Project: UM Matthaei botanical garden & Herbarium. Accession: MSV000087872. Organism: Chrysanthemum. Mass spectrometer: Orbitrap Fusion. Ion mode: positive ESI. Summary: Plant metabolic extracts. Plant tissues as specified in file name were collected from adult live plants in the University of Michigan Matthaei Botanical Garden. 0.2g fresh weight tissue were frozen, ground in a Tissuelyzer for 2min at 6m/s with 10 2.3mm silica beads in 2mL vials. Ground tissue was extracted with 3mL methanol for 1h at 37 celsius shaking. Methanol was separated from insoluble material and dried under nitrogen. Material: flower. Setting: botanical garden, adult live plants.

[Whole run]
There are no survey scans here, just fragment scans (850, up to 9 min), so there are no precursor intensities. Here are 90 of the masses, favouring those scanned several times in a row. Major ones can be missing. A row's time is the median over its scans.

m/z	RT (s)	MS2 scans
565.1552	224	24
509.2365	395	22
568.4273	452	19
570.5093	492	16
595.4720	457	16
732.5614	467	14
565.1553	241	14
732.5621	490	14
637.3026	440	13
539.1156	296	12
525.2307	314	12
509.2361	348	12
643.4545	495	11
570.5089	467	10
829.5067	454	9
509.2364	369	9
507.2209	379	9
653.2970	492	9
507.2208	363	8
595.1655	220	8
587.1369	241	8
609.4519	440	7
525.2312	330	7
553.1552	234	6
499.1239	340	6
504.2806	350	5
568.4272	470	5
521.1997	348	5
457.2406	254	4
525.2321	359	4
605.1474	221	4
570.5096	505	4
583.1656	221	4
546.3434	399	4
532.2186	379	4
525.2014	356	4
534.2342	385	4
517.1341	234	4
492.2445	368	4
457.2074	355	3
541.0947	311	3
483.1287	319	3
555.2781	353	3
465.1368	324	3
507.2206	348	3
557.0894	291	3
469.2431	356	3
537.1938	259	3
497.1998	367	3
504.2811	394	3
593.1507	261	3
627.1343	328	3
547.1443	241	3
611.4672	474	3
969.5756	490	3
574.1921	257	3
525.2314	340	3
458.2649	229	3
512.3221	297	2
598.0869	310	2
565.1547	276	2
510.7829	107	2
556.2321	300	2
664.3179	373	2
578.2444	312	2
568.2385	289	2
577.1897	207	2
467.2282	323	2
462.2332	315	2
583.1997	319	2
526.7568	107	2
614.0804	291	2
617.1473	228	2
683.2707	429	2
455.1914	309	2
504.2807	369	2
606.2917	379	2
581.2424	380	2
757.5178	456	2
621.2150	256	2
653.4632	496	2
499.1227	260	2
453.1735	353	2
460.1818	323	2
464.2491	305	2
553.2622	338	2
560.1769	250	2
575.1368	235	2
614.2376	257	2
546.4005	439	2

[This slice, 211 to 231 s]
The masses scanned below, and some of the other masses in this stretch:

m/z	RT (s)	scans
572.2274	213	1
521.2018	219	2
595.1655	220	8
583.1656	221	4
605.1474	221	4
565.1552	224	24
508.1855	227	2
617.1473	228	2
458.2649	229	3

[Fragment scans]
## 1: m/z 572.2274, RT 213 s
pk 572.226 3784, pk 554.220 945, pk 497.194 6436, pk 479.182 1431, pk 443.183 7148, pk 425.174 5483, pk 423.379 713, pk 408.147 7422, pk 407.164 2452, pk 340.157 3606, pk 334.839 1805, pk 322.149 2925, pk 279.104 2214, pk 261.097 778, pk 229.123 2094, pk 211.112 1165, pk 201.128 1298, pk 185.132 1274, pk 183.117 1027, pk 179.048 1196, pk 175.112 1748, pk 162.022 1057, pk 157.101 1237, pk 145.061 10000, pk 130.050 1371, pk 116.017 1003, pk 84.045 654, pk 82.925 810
Tentative composition C25H38N3O10S+. Confidence 0.60. Class: Carboxylic acids and derivatives.
Assigned peaks: 84.045 C4H6NO+; 116.017 C4H6NOS+; 130.050 C5H8NO3+; 145.061 C5H9N2O3+; 157.101 C12H13+; 162.022 C5H8NO3S+; 175.112 C12H15O+; 179.048 C5H11N2O3S+; 183.117 C14H15+; 185.132 C14H17+; 201.128 C14H17O+; 229.123 C15H17O2+; 261.097 C11H17O7+; 340.157 C17H26NO4S+; 407.164 C20H27N2O5S+; 408.147 C20H26NO6S+; 425.174 C20H29N2O6S+; 479.182 C20H33NO10S+•; 497.194 C23H33N2O8S+ (loss of C2H5NO2); 554.220 C25H36N3O9S+ (loss of H2O); 572.226 precursor

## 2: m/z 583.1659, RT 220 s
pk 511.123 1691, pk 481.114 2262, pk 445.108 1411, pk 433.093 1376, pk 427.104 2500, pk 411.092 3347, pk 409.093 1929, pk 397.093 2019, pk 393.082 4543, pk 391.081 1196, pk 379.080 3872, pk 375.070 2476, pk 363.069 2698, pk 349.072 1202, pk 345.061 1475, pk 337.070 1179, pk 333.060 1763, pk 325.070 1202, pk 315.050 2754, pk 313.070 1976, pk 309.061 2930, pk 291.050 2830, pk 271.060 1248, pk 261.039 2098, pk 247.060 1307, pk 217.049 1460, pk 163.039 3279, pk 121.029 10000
Likely formula C26H30O15 ([M+H]+, ion C26H31O15+). Confidence 0.99.
Assigned peaks: 121.029 C7H5O2+; 163.039 C9H7O3+; 217.049 C12H9O4+; 247.060 C13H11O5+; 261.039 C13H9O6+; 271.060 C15H11O5+; 291.050 C14H11O7+; 309.061 C14H13O8+; 313.070 C17H13O6+; 315.050 C16H11O7+; 325.070 C18H13O6+; 333.060 C16H13O8+; 345.061 C17H13O8+; 375.070 C18H15O9+; 393.082 C18H17O10+; 411.092 C18H19O11+; 433.093 C24H17O8+; 481.114 C25H21O10+; 511.123 C26H23O11+
Ranked candidates for C26H30O15 [M+H]+: O=C(CC(=O)c1c(O)c(C2OCC(O)C(O)C2O)c(O)c(C2OC(CO)C(O)C(O)C2O)c1O)c1ccc(O)cc1, p=0.13; something else, p=0.87

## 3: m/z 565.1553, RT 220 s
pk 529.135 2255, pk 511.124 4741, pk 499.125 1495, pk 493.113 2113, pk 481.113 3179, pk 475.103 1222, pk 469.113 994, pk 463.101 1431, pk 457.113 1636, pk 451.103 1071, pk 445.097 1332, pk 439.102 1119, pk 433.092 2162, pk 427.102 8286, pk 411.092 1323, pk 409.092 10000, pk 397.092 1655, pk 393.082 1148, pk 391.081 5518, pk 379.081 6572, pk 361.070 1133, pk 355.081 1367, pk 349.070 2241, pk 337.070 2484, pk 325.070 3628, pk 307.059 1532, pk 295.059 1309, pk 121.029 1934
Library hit: Isoschaftoside; C26H28O14; [M+H]+; C1(CO)OC(c2c(O)c(C3OCC(O)C(O)C3O)c(O)c3c(=O)cc(-c4ccc(O)cc4)oc23)C(O)C(O)C1O. Ambiguous: Schaftoside (O=c1cc(-c2ccc(O)cc2)oc2c(C3OCC(O)C(O)C3O)c(O)c(C3OC(CO)C(O)C(O)C3O)c(O)c12) fits too. (Flavonoids).
Assigned peaks: 295.059 C17H11O5+; 307.059 C18H11O5+; 325.070 C18H13O6+; 337.070 C19H13O6+; 355.081 C19H15O7+; 397.092 C21H17O8+; 427.102 C22H19O9+; 433.092 C24H17O8+; 439.102 C23H19O9+; 445.097 C18H21O13+; 451.103 C24H19O9+; 463.101 C25H19O9+; 469.113 C24H21O10+; 475.103 C26H19O9+; 481.113 C25H21O10+; 493.113 C26H21O10+; 499.125 C25H23O11+; 511.124 C26H23O11+ (loss of 3 H2O); 529.135 C26H25O12+ (loss of 2 H2O)

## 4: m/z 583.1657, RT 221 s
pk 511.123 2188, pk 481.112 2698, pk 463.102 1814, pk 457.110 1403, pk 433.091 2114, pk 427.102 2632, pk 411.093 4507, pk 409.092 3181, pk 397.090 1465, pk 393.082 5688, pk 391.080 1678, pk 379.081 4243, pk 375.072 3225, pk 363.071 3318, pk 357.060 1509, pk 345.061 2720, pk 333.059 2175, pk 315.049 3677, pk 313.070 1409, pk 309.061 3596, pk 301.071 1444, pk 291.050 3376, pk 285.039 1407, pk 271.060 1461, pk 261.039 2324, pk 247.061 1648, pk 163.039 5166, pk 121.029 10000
Likely formula C26H30O15 ([M+H]+, ion C26H31O15+). Confidence 0.99.
Assigned peaks: 121.029 C7H5O2+; 163.039 C9H7O3+; 247.061 C13H11O5+; 261.039 C13H9O6+; 271.060 C15H11O5+; 285.039 C15H9O6+; 291.050 C14H11O7+; 301.071 C16H13O6+; 309.061 C14H13O8+; 313.070 C17H13O6+; 315.049 C16H11O7+; 333.059 C16H13O8+; 345.061 C17H13O8+; 357.060 C18H13O8+; 363.071 C17H15O9+; 375.072 C18H15O9+; 393.082 C18H17O10+; 411.093 C18H19O11+; 433.091 C24H17O8+; 463.102 C25H19O9+; 481.112 C25H21O10+; 511.123 C26H23O11+
Ranked candidates for C26H30O15 [M+H]+: O=C(CC(=O)c1c(O)c(C2OCC(O)C(O)C2O)c(O)c(C2OC(CO)C(O)C(O)C2O)c1O)c1ccc(O)cc1, p=0.13; something else, p=0.87

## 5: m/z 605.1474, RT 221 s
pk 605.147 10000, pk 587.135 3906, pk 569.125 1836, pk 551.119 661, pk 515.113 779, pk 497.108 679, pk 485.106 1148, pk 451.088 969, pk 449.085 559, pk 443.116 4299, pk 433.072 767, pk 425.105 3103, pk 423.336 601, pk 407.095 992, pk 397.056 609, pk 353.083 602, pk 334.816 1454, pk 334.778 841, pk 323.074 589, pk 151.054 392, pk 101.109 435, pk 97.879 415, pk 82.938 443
Comes out with scan 2, and the two masses fit one molecule, C26H30O15, as [M+H]+ there and [M+Na]+ here. That would make the ion C26H30NaO15+.
Assigned peaks: 151.054 C12H7+; 323.074 C13H16NaO8+; 353.083 C14H18NaO9+; 407.095 C17H20NaO10+; 425.105 C17H22NaO11+; 443.116 C17H24NaO12+; 449.085 C24H17O9+; 485.106 C22H22NaO11+; 587.135 C26H28NaO14+ (loss of H2O); 605.147 precursor
Ranked candidates for C26H30O15 [M+Na]+: O=C(CC(=O)c1c(O)c(C2OCC(O)C(O)C2O)c(O)c(C2OC(CO)C(O)C(O)C2O)c1O)c1ccc(O)cc1, p=0.37; something else, p=0.63

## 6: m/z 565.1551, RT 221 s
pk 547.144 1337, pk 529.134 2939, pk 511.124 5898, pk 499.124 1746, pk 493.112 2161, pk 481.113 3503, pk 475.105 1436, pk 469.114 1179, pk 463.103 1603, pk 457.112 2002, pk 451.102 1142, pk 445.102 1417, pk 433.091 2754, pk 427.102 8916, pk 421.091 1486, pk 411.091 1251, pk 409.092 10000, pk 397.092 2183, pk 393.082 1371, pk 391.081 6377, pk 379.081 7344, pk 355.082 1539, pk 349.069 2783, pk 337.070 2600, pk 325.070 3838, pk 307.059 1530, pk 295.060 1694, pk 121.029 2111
Putatively Isoschaftoside (C26H28O14, [M+H]+): O=c1cc(-c2ccc(O)cc2)oc2c(C3OC(CO)C(O)C(O)C3O)c(O)c(C3OCC(O)C(O)C3O)c(O)c12 Alternative with the same formula: Schaftoside (O=c1cc(-c2ccc(O)cc2)oc2c(C3OCC(O)C(O)C3O)c(O)c(C3OC(CO)C(O)C(O)C3O)c(O)c12).
Assigned peaks: 295.060 C17H11O5+; 325.070 C18H13O6+; 337.070 C19H13O6+; 355.082 C19H15O7+; 397.092 C21H17O8+; 421.091 C23H17O8+; 427.102 C22H19O9+; 433.091 C24H17O8+; 451.102 C24H19O9+; 457.112 C23H21O10+; 463.103 C25H19O9+; 469.114 C24H21O10+; 475.105 C26H19O9+; 481.113 C25H21O10+; 493.112 C26H21O10+; 499.124 C25H23O11+; 511.124 C26H23O11+ (loss of 3 H2O); 529.134 C26H25O12+ (loss of 2 H2O)

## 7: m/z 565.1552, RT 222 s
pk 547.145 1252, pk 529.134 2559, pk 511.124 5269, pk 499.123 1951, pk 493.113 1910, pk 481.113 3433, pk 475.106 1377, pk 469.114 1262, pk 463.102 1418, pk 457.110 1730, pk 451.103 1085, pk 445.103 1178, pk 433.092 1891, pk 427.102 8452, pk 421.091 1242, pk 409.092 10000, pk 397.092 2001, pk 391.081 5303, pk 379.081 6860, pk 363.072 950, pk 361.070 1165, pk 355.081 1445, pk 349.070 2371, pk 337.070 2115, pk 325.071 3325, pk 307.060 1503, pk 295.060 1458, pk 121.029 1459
[M+H]+ of Isoschaftoside (C26H28O14); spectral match. O=c1cc(-c2ccc(O)cc2)oc2c(C3OC(CO)C(O)C(O)C3O)c(O)c(C3OCC(O)C(O)C3O)c(O)c12 Alternative with the same formula: Schaftoside (O=c1cc(-c2ccc(O)cc2)oc2c(C3OCC(O)C(O)C3O)c(O)c(C3OC(CO)C(O)C(O)C3O)c(O)c12).
Assigned peaks: 295.060 C17H11O5+; 307.060 C18H11O5+; 325.071 C18H13O6+; 337.070 C19H13O6+; 355.081 C19H15O7+; 397.092 C21H17O8+; 421.091 C23H17O8+; 427.102 C22H19O9+; 433.092 C24H17O8+; 451.103 C24H19O9+; 463.102 C25H19O9+; 469.114 C24H21O10+; 475.106 C19H23O14+ (loss of C7H6); 481.113 C25H21O10+; 493.113 C26H21O10+; 499.123 C25H23O11+; 511.124 C26H23O11+ (loss of 3 H2O); 529.134 C26H25O12+ (loss of 2 H2O)

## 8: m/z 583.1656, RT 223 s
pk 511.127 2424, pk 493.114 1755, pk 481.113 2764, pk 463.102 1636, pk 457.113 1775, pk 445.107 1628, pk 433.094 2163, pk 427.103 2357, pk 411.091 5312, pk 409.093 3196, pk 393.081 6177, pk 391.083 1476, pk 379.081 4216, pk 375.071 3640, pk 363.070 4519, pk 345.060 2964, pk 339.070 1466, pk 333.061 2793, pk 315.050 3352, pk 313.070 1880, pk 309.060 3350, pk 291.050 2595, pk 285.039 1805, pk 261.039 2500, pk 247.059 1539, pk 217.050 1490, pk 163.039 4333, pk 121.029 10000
Likely formula C26H30O15 ([M+H]+, ion C26H31O15+). Confidence 0.99.
Assigned peaks: 121.029 C7H5O2+; 163.039 C9H7O3+; 217.050 C12H9O4+; 247.059 C13H11O5+; 261.039 C13H9O6+; 285.039 C15H9O6+; 291.050 C14H11O7+; 309.060 C14H13O8+; 313.070 C17H13O6+; 315.050 C16H11O7+; 333.061 C16H13O8+; 339.070 C15H15O9+; 345.060 C17H13O8+; 363.070 C17H15O9+; 375.071 C18H15O9+; 393.081 C18H17O10+; 411.091 C18H19O11+; 433.094 C24H17O8+; 457.113 C23H21O10+; 463.102 C25H19O9+; 481.113 C25H21O10+; 493.114 C26H21O10+
Ranked candidates for C26H30O15 [M+H]+: O=C(CC(=O)c1c(O)c(C2OCC(O)C(O)C2O)c(O)c(C2OC(CO)C(O)C(O)C2O)c1O)c1ccc(O)cc1, p=0.13; something else, p=0.87

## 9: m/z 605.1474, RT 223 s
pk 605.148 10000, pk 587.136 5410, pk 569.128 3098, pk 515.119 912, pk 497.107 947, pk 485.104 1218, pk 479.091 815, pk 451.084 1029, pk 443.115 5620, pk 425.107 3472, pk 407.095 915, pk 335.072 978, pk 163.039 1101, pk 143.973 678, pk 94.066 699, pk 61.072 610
Elutes with scan 2, and the two masses fit one molecule, C26H30O15, as [M+H]+ there and [M+Na]+ here. That would make the ion C26H30NaO15+.
Assigned peaks: 163.039 C9H7O3+; 335.072 C14H16NaO8+; 407.095 C17H20NaO10+; 443.115 C17H24NaO12+; 451.084 C18H20NaO12+; 485.104 C22H22NaO11+; 587.136 C26H28NaO14+ (loss of H2O); 605.148 precursor
Ranked candidates for C26H30O15 [M+Na]+: O=C(CC(=O)c1c(O)c(C2OCC(O)C(O)C2O)c(O)c(C2OC(CO)C(O)C(O)C2O)c1O)c1ccc(O)cc1, p=0.37; something else, p=0.63

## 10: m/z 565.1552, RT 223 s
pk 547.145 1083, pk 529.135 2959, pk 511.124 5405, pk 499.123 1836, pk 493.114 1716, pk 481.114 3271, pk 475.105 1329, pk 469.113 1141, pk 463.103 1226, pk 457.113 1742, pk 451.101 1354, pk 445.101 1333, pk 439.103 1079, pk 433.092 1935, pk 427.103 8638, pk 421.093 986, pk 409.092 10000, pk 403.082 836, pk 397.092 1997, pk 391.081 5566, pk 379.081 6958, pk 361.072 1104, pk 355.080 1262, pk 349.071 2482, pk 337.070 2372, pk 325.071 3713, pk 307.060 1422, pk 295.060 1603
Isoschaftoside, C26H28O14, [M+H]+, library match (level 2). SMILES O=c1cc(-c2ccc(O)cc2)oc2c(C3OC(CO)C(O)C(O)C3O)c(O)c(C3OCC(O)C(O)C3O)c(O)c12 The spectrum does not separate it from Schaftoside (O=c1cc(-c2ccc(O)cc2)oc2c(C3OCC(O)C(O)C3O)c(O)c(C3OC(CO)C(O)C(O)C3O)c(O)c12). Compound class: Flavonoids.
Assigned peaks: 295.060 C17H11O5+; 307.060 C18H11O5+; 325.071 C18H13O6+; 337.070 C19H13O6+; 355.080 C19H15O7+; 397.092 C21H17O8+; 403.082 C23H15O7+; 421.093 C23H17O8+; 427.103 C22H19O9+; 433.092 C24H17O8+; 439.103 C23H19O9+; 451.101 C24H19O9+; 463.103 C25H19O9+; 469.113 C24H21O10+; 475.105 C26H19O9+; 481.114 C25H21O10+; 493.114 C26H21O10+; 499.123 C25H23O11+; 511.124 C26H23O11+ (loss of 3 H2O); 529.135 C26H25O12+ (loss of 2 H2O)

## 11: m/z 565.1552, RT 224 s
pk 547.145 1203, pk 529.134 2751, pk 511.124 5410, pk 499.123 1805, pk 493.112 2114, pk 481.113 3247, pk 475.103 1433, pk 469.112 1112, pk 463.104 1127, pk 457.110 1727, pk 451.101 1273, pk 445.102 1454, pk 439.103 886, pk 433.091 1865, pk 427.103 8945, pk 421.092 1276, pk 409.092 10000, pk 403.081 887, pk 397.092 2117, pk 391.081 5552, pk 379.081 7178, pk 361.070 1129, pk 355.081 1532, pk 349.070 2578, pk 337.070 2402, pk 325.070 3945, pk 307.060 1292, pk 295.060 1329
Putatively Isoschaftoside (C26H28O14, [M+H]+): O=c1cc(-c2ccc(O)cc2)oc2c(C3OC(CO)C(O)C(O)C3O)c(O)c(C3OCC(O)C(O)C3O)c(O)c12 Could also be Schaftoside (O=c1cc(-c2ccc(O)cc2)oc2c(C3OCC(O)C(O)C3O)c(O)c(C3OC(CO)C(O)C(O)C3O)c(O)c12). Belongs to Phenylpropanoids and polyketides / Flavonoids.
Assigned peaks: 295.060 C17H11O5+; 307.060 C18H11O5+; 325.070 C18H13O6+; 337.070 C19H13O6+; 355.081 C19H15O7+; 397.092 C21H17O8+; 403.081 C23H15O7+; 421.092 C23H17O8+; 427.103 C22H19O9+; 433.091 C24H17O8+; 439.103 C23H19O9+; 451.101 C24H19O9+; 463.104 C25H19O9+; 469.112 C24H21O10+; 475.103 C26H19O9+; 481.113 C25H21O10+; 493.112 C26H21O10+; 499.123 C25H23O11+; 511.124 C26H23O11+ (loss of 3 H2O); 529.134 C26H25O12+ (loss of 2 H2O)

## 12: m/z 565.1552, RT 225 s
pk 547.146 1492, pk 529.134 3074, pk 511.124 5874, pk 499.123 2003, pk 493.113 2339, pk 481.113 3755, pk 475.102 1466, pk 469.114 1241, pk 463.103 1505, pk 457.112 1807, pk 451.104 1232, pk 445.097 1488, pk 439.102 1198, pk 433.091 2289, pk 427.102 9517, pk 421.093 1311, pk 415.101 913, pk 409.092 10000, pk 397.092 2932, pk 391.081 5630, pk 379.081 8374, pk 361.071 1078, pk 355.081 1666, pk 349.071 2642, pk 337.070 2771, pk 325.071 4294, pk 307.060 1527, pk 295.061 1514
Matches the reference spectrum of Isoschaftoside. Formula C26H28O14, ion [M+H]+, structure o1c(-c2ccc(O)cc2)cc(=O)c2c(O)c(C3OCC(O)C(O)C3O)c(O)c(C3OC(CO)C(O)C(O)C3O)c12. The spectrum does not separate it from Schaftoside (O=c1cc(-c2ccc(O)cc2)oc2c(C3OCC(O)C(O)C3O)c(O)c(C3OC(CO)C(O)C(O)C3O)c(O)c12).
Assigned peaks: 295.061 C17H11O5+; 307.060 C18H11O5+; 325.071 C18H13O6+; 337.070 C19H13O6+; 355.081 C19H15O7+; 397.092 C21H17O8+; 415.101 C21H19O9+; 421.093 C23H17O8+; 427.102 C22H19O9+; 433.091 C24H17O8+; 439.102 C23H19O9+; 445.097 C18H21O13+; 451.104 C24H19O9+; 457.112 C23H21O10+; 463.103 C25H19O9+; 469.114 C24H21O10+; 475.102 C26H19O9+; 481.113 C25H21O10+; 493.113 C26H21O10+; 499.123 C25H23O11+; 511.124 C26H23O11+ (loss of 3 H2O); 529.134 C26H25O12+ (loss of 2 H2O)

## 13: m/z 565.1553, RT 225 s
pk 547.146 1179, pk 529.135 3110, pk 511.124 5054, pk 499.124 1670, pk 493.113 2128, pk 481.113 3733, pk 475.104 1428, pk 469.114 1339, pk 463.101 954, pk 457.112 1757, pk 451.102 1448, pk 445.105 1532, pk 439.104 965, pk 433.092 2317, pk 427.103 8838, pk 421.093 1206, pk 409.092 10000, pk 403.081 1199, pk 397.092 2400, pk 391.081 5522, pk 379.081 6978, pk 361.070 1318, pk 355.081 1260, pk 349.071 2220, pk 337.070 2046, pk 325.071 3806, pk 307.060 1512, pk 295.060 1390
Neutral formula C26H28O14 ([M+H]+); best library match Isoschaftoside, SMILES O=c1cc(-c2ccc(O)cc2)oc2c(C3OC(CO)C(O)C(O)C3O)c(O)c(C3OCC(O)C(O)C3O)c(O)c12.
Assigned peaks: 295.060 C17H11O5+; 307.060 C18H11O5+; 325.071 C18H13O6+; 337.070 C19H13O6+; 355.081 C19H15O7+; 397.092 C21H17O8+; 403.081 C23H15O7+; 421.093 C23H17O8+; 427.103 C22H19O9+; 433.092 C24H17O8+; 439.104 C23H19O9+; 451.102 C24H19O9+; 457.112 C23H21O10+; 463.101 C25H19O9+; 469.114 C24H21O10+; 475.104 C26H19O9+; 481.113 C25H21O10+; 493.113 C26H21O10+; 499.124 C25H23O11+; 511.124 C26H23O11+ (loss of 3 H2O); 529.135 C26H25O12+ (loss of 2 H2O)

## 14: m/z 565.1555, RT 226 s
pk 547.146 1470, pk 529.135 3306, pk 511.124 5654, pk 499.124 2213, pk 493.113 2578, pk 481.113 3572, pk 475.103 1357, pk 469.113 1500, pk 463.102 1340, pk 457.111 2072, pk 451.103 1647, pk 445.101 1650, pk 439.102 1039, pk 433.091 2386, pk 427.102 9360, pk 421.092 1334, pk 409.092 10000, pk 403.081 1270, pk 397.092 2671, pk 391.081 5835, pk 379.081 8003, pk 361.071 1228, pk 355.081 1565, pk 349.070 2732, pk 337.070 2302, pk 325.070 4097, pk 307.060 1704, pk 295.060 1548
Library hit: Isoschaftoside; C26H28O14; [M+H]+; O=c1cc(-c2ccc(O)cc2)oc2c(C3OC(CO)C(O)C(O)C3O)c(O)c(C3OCC(O)C(O)C3O)c(O)c12. Alternative with the same formula: Schaftoside (O=c1cc(-c2ccc(O)cc2)oc2c(C3OCC(O)C(O)C3O)c(O)c(C3OC(CO)C(O)C(O)C3O)c(O)c12). Belongs to Phenylpropanoids and polyketides > Flavonoids.
Assigned peaks: 295.060 C17H11O5+; 307.060 C18H11O5+; 325.070 C18H13O6+; 337.070 C19H13O6+; 355.081 C19H15O7+; 397.092 C21H17O8+; 403.081 C23H15O7+; 421.092 C23H17O8+; 427.102 C22H19O9+; 433.091 C24H17O8+; 439.102 C23H19O9+; 451.103 C24H19O9+; 463.102 C25H19O9+; 469.113 C24H21O10+; 475.103 C26H19O9+; 481.113 C25H21O10+; 493.113 C26H21O10+; 499.124 C25H23O11+; 511.124 C26H23O11+ (loss of 3 H2O); 529.135 C26H25O12+ (loss of 2 H2O)

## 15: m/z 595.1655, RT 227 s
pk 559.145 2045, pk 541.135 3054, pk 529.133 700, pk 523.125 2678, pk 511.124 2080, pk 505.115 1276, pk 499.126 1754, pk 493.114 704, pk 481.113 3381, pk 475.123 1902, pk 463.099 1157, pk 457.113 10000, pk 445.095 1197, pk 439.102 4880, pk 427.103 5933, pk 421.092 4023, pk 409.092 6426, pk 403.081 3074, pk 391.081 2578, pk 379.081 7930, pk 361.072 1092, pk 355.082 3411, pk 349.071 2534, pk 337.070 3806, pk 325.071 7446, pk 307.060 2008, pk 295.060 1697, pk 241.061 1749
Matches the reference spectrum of Vicenin 2. Formula C27H30O15, ion [M+H]+, structure O=c1cc(-c2ccc(O)cc2)oc2c(C3OC(CO)C(O)C(O)C3O)c(O)c(C3OC(CO)C(O)C(O)C3O)c(O)c12.
Assigned peaks: 295.060 C17H11O5+; 307.060 C18H11O5+; 325.071 C18H13O6+; 337.070 C19H13O6+; 355.082 C19H15O7+; 427.103 C22H19O9+; 457.113 C23H21O10+; 481.113 C25H21O10+; 493.114 C26H21O10+; 499.126 C25H23O11+; 505.115 C27H21O10+; 511.124 C26H23O11+; 523.125 C27H23O11+; 541.135 C27H25O12+ (loss of 3 H2O); 559.145 C27H27O13+ (loss of 2 H2O)

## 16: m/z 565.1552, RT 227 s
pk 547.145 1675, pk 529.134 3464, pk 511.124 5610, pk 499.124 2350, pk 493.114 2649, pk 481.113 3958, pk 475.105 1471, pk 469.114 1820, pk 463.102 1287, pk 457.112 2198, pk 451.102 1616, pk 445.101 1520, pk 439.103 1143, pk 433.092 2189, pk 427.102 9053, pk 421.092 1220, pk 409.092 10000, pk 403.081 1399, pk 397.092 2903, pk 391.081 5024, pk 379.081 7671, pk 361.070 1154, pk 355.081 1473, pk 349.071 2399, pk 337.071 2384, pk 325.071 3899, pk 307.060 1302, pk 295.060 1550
C26H28O14, seen as [M+H]+. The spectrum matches Isoschaftoside, O=c1cc(-c2ccc(O)cc2)oc2c(C3OC(CO)C(O)C(O)C3O)c(O)c(C3OCC(O)C(O)C3O)c(O)c12 (MSI level 2). The spectrum does not separate it from Schaftoside (O=c1cc(-c2ccc(O)cc2)oc2c(C3OCC(O)C(O)C3O)c(O)c(C3OC(CO)C(O)C(O)C3O)c(O)c12). (Phenylpropanoids and polyketides > Flavonoids).
Assigned peaks: 295.060 C17H11O5+; 307.060 C18H11O5+; 325.071 C18H13O6+; 337.071 C19H13O6+; 355.081 C19H15O7+; 397.092 C21H17O8+; 403.081 C23H15O7+; 421.092 C23H17O8+; 427.102 C22H19O9+; 433.092 C24H17O8+; 439.103 C23H19O9+; 451.102 C24H19O9+; 457.112 C23H21O10+; 463.102 C25H19O9+; 469.114 C24H21O10+; 475.105 C26H19O9+; 481.113 C25H21O10+; 493.114 C26H21O10+; 499.124 C25H23O11+; 511.124 C26H23O11+ (loss of 3 H2O); 529.134 C26H25O12+ (loss of 2 H2O)

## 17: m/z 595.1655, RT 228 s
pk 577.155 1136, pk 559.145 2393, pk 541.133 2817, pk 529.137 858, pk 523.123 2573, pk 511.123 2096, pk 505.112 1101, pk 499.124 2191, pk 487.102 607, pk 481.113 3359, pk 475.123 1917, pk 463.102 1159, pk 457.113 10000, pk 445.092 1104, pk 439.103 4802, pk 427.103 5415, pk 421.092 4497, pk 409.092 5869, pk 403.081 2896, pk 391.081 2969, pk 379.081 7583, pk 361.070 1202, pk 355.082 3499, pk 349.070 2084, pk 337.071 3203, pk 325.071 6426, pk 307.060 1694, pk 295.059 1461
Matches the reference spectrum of Vicenin 2. Formula C27H30O15, ion [M+H]+, structure O=c1cc(-c2ccc(O)cc2)oc2c(C3OC(CO)C(O)C(O)C3O)c(O)c(C3OC(CO)C(O)C(O)C3O)c(O)c12. Compound class: Phenylpropanoids and polyketides / Flavonoids.
Assigned peaks: 295.059 C17H11O5+; 307.060 C18H11O5+; 325.071 C18H13O6+; 337.071 C19H13O6+; 355.082 C19H15O7+; 427.103 C22H19O9+; 445.092 C25H17O8+; 457.113 C23H21O10+; 463.102 C25H19O9+; 481.113 C25H21O10+; 499.124 C25H23O11+; 505.112 C27H21O10+; 511.123 C26H23O11+; 523.123 C27H23O11+; 541.133 C27H25O12+ (loss of 3 H2O); 559.145 C27H27O13+ (loss of 2 H2O)

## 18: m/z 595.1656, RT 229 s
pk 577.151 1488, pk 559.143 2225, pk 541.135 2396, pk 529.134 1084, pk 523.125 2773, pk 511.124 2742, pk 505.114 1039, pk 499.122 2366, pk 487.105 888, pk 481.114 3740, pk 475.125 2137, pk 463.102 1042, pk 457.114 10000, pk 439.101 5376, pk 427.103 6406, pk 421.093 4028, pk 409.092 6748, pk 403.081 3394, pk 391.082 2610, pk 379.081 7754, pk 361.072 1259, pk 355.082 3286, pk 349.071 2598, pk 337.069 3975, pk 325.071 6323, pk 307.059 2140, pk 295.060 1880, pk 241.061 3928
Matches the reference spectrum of Vicenin 2. Formula C27H30O15, ion [M+H]+, structure O=c1cc(-c2ccc(O)cc2)oc2c(C3OC(CO)C(O)C(O)C3O)c(O)c(C3OC(CO)C(O)C(O)C3O)c(O)c12. Alternative with the same formula: 5,7-dihydroxy-3-(4-hydroxyphenyl)-6,8-bis[3,4,5-trihydroxy-6-(hydroxymethyl)oxan-2-yl]chromen-4-one (O=c1c(-c2ccc(O)cc2)coc2c(C3OC(CO)C(O)C(O)C3O)c(O)c(C3OC(CO)C(O)C(O)C3O)c(O)c12).
Assigned peaks: 295.060 C17H11O5+; 307.059 C18H11O5+; 325.071 C18H13O6+; 355.082 C19H15O7+; 427.103 C22H19O9+; 457.114 C23H21O10+; 463.102 C25H19O9+; 481.114 C25H21O10+; 499.122 C25H23O11+; 505.114 C27H21O10+; 511.124 C26H23O11+; 523.125 C27H23O11+; 541.135 C27H25O12+ (loss of 3 H2O); 559.143 C27H27O13+ (loss of 2 H2O)

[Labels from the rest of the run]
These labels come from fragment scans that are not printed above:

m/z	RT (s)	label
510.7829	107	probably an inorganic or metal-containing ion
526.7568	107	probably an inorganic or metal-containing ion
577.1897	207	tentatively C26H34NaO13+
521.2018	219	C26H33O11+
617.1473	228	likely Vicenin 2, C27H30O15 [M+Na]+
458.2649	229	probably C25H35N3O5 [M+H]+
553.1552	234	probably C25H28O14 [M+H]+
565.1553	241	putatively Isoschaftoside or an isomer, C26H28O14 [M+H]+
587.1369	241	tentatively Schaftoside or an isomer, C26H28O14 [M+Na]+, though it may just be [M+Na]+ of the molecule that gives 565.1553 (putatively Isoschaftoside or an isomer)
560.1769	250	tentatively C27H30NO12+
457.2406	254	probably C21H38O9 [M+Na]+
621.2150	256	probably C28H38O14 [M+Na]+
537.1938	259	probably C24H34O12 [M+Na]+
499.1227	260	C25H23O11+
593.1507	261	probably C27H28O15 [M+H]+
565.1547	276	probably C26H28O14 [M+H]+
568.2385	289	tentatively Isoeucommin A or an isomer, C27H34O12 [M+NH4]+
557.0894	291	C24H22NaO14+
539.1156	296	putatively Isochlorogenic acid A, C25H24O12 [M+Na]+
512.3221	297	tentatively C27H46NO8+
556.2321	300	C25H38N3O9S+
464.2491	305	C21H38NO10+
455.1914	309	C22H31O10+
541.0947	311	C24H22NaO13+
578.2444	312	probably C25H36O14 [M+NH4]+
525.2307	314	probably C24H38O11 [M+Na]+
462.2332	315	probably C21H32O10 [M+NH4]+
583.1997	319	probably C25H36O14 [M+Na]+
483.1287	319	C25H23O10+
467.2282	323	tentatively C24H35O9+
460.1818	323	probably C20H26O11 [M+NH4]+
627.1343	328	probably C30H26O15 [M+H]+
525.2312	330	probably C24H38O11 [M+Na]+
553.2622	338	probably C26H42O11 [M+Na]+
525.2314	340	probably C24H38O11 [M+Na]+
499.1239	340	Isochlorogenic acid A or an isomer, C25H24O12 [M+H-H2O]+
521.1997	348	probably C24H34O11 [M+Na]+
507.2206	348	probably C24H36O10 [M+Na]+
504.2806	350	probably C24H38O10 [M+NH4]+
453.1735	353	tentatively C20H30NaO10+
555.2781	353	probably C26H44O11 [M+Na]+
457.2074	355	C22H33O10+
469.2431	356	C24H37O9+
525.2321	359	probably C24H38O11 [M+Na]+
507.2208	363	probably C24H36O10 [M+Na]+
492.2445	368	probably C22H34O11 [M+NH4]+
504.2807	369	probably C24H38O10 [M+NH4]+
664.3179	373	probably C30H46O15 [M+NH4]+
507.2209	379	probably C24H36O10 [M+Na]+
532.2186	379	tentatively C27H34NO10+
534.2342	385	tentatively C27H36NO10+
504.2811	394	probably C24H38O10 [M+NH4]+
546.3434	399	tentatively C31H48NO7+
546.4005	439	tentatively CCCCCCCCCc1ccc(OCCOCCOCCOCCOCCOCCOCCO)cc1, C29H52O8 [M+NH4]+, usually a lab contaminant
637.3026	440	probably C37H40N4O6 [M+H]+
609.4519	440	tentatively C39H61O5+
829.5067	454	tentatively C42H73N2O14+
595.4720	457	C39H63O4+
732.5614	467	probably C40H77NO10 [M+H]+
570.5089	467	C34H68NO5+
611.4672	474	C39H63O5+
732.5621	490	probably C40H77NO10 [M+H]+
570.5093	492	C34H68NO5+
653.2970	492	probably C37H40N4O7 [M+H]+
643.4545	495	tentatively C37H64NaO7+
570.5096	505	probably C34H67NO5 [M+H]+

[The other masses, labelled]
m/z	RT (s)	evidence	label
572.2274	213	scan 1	tentatively C25H38N3O10S+
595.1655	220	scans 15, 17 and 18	putatively Vicenin 2, C27H30O15 [M+H]+
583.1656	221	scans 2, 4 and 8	probably C26H30O15 [M+H]+
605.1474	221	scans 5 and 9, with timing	probably [M+Na]+ of the molecule that gives 583.1656 (C26H30O15)
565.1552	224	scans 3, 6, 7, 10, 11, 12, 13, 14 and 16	putatively Isoschaftoside or an isomer, C26H28O14 [M+H]+
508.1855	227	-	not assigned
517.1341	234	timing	probably [M+H-2H2O]+ of the molecule that gives 553.1552 (C25H28O14)
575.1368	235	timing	probably [M+Na]+ of the molecule that gives 553.1552 (C25H28O14)
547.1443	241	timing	probably [M+H-H2O]+ of the molecule that gives 565.1553 (putatively Isoschaftoside or an isomer)
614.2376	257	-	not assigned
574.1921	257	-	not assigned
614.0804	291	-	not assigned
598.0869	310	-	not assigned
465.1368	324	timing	probably [M+Na]+ of the molecule that gives 460.1818 (C20H26O11)
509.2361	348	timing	probably [M+Na]+ of the molecule that gives 504.2806 (C24H38O10)
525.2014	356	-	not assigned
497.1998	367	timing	probably [M+Na]+ of the molecule that gives 492.2445 (C22H34O11)
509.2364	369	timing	probably [M+Na]+ of the molecule that gives 504.2807 (C24H38O10)
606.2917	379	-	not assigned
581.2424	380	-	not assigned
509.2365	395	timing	probably [M+Na]+ of the molecule that gives 504.2811 (C24H38O10)
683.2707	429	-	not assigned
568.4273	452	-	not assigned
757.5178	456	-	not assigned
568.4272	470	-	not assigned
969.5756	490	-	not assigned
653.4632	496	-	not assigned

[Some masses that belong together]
- At 221 s, 2 masses probably come from one molecule, C26H30O15: 583.1656 [M+H]+ and 605.1474 [M+Na]+.
- At 234 s, 3 masses probably come from one molecule, C25H28O14: 553.1552 [M+H]+, 575.1368 [M+Na]+ and 517.1341 [M+H-2H2O]+.
- At 241 s, 2 masses probably come from one molecule, putatively Isoschaftoside or an isomer (C26H28O14): 565.1553 [M+H]+ and 547.1443 [M+H-H2O]+.
- At 323 s, 2 masses probably come from one molecule, C20H26O11: 460.1818 [M+NH4]+ and 465.1368 [M+Na]+.
- At 350 s, 2 masses probably come from one molecule, C24H38O10: 504.2806 [M+NH4]+ and 509.2361 [M+Na]+.
- At 368 s, 2 masses probably come from one molecule, C22H34O11: 492.2445 [M+NH4]+ and 497.1998 [M+Na]+.
- At 369 s, 2 masses probably come from one molecule, C24H38O10: 504.2807 [M+NH4]+ and 509.2364 [M+Na]+.
- At 394 s, 2 masses probably come from one molecule, C24H38O10: 504.2811 [M+NH4]+ and 509.2365 [M+Na]+.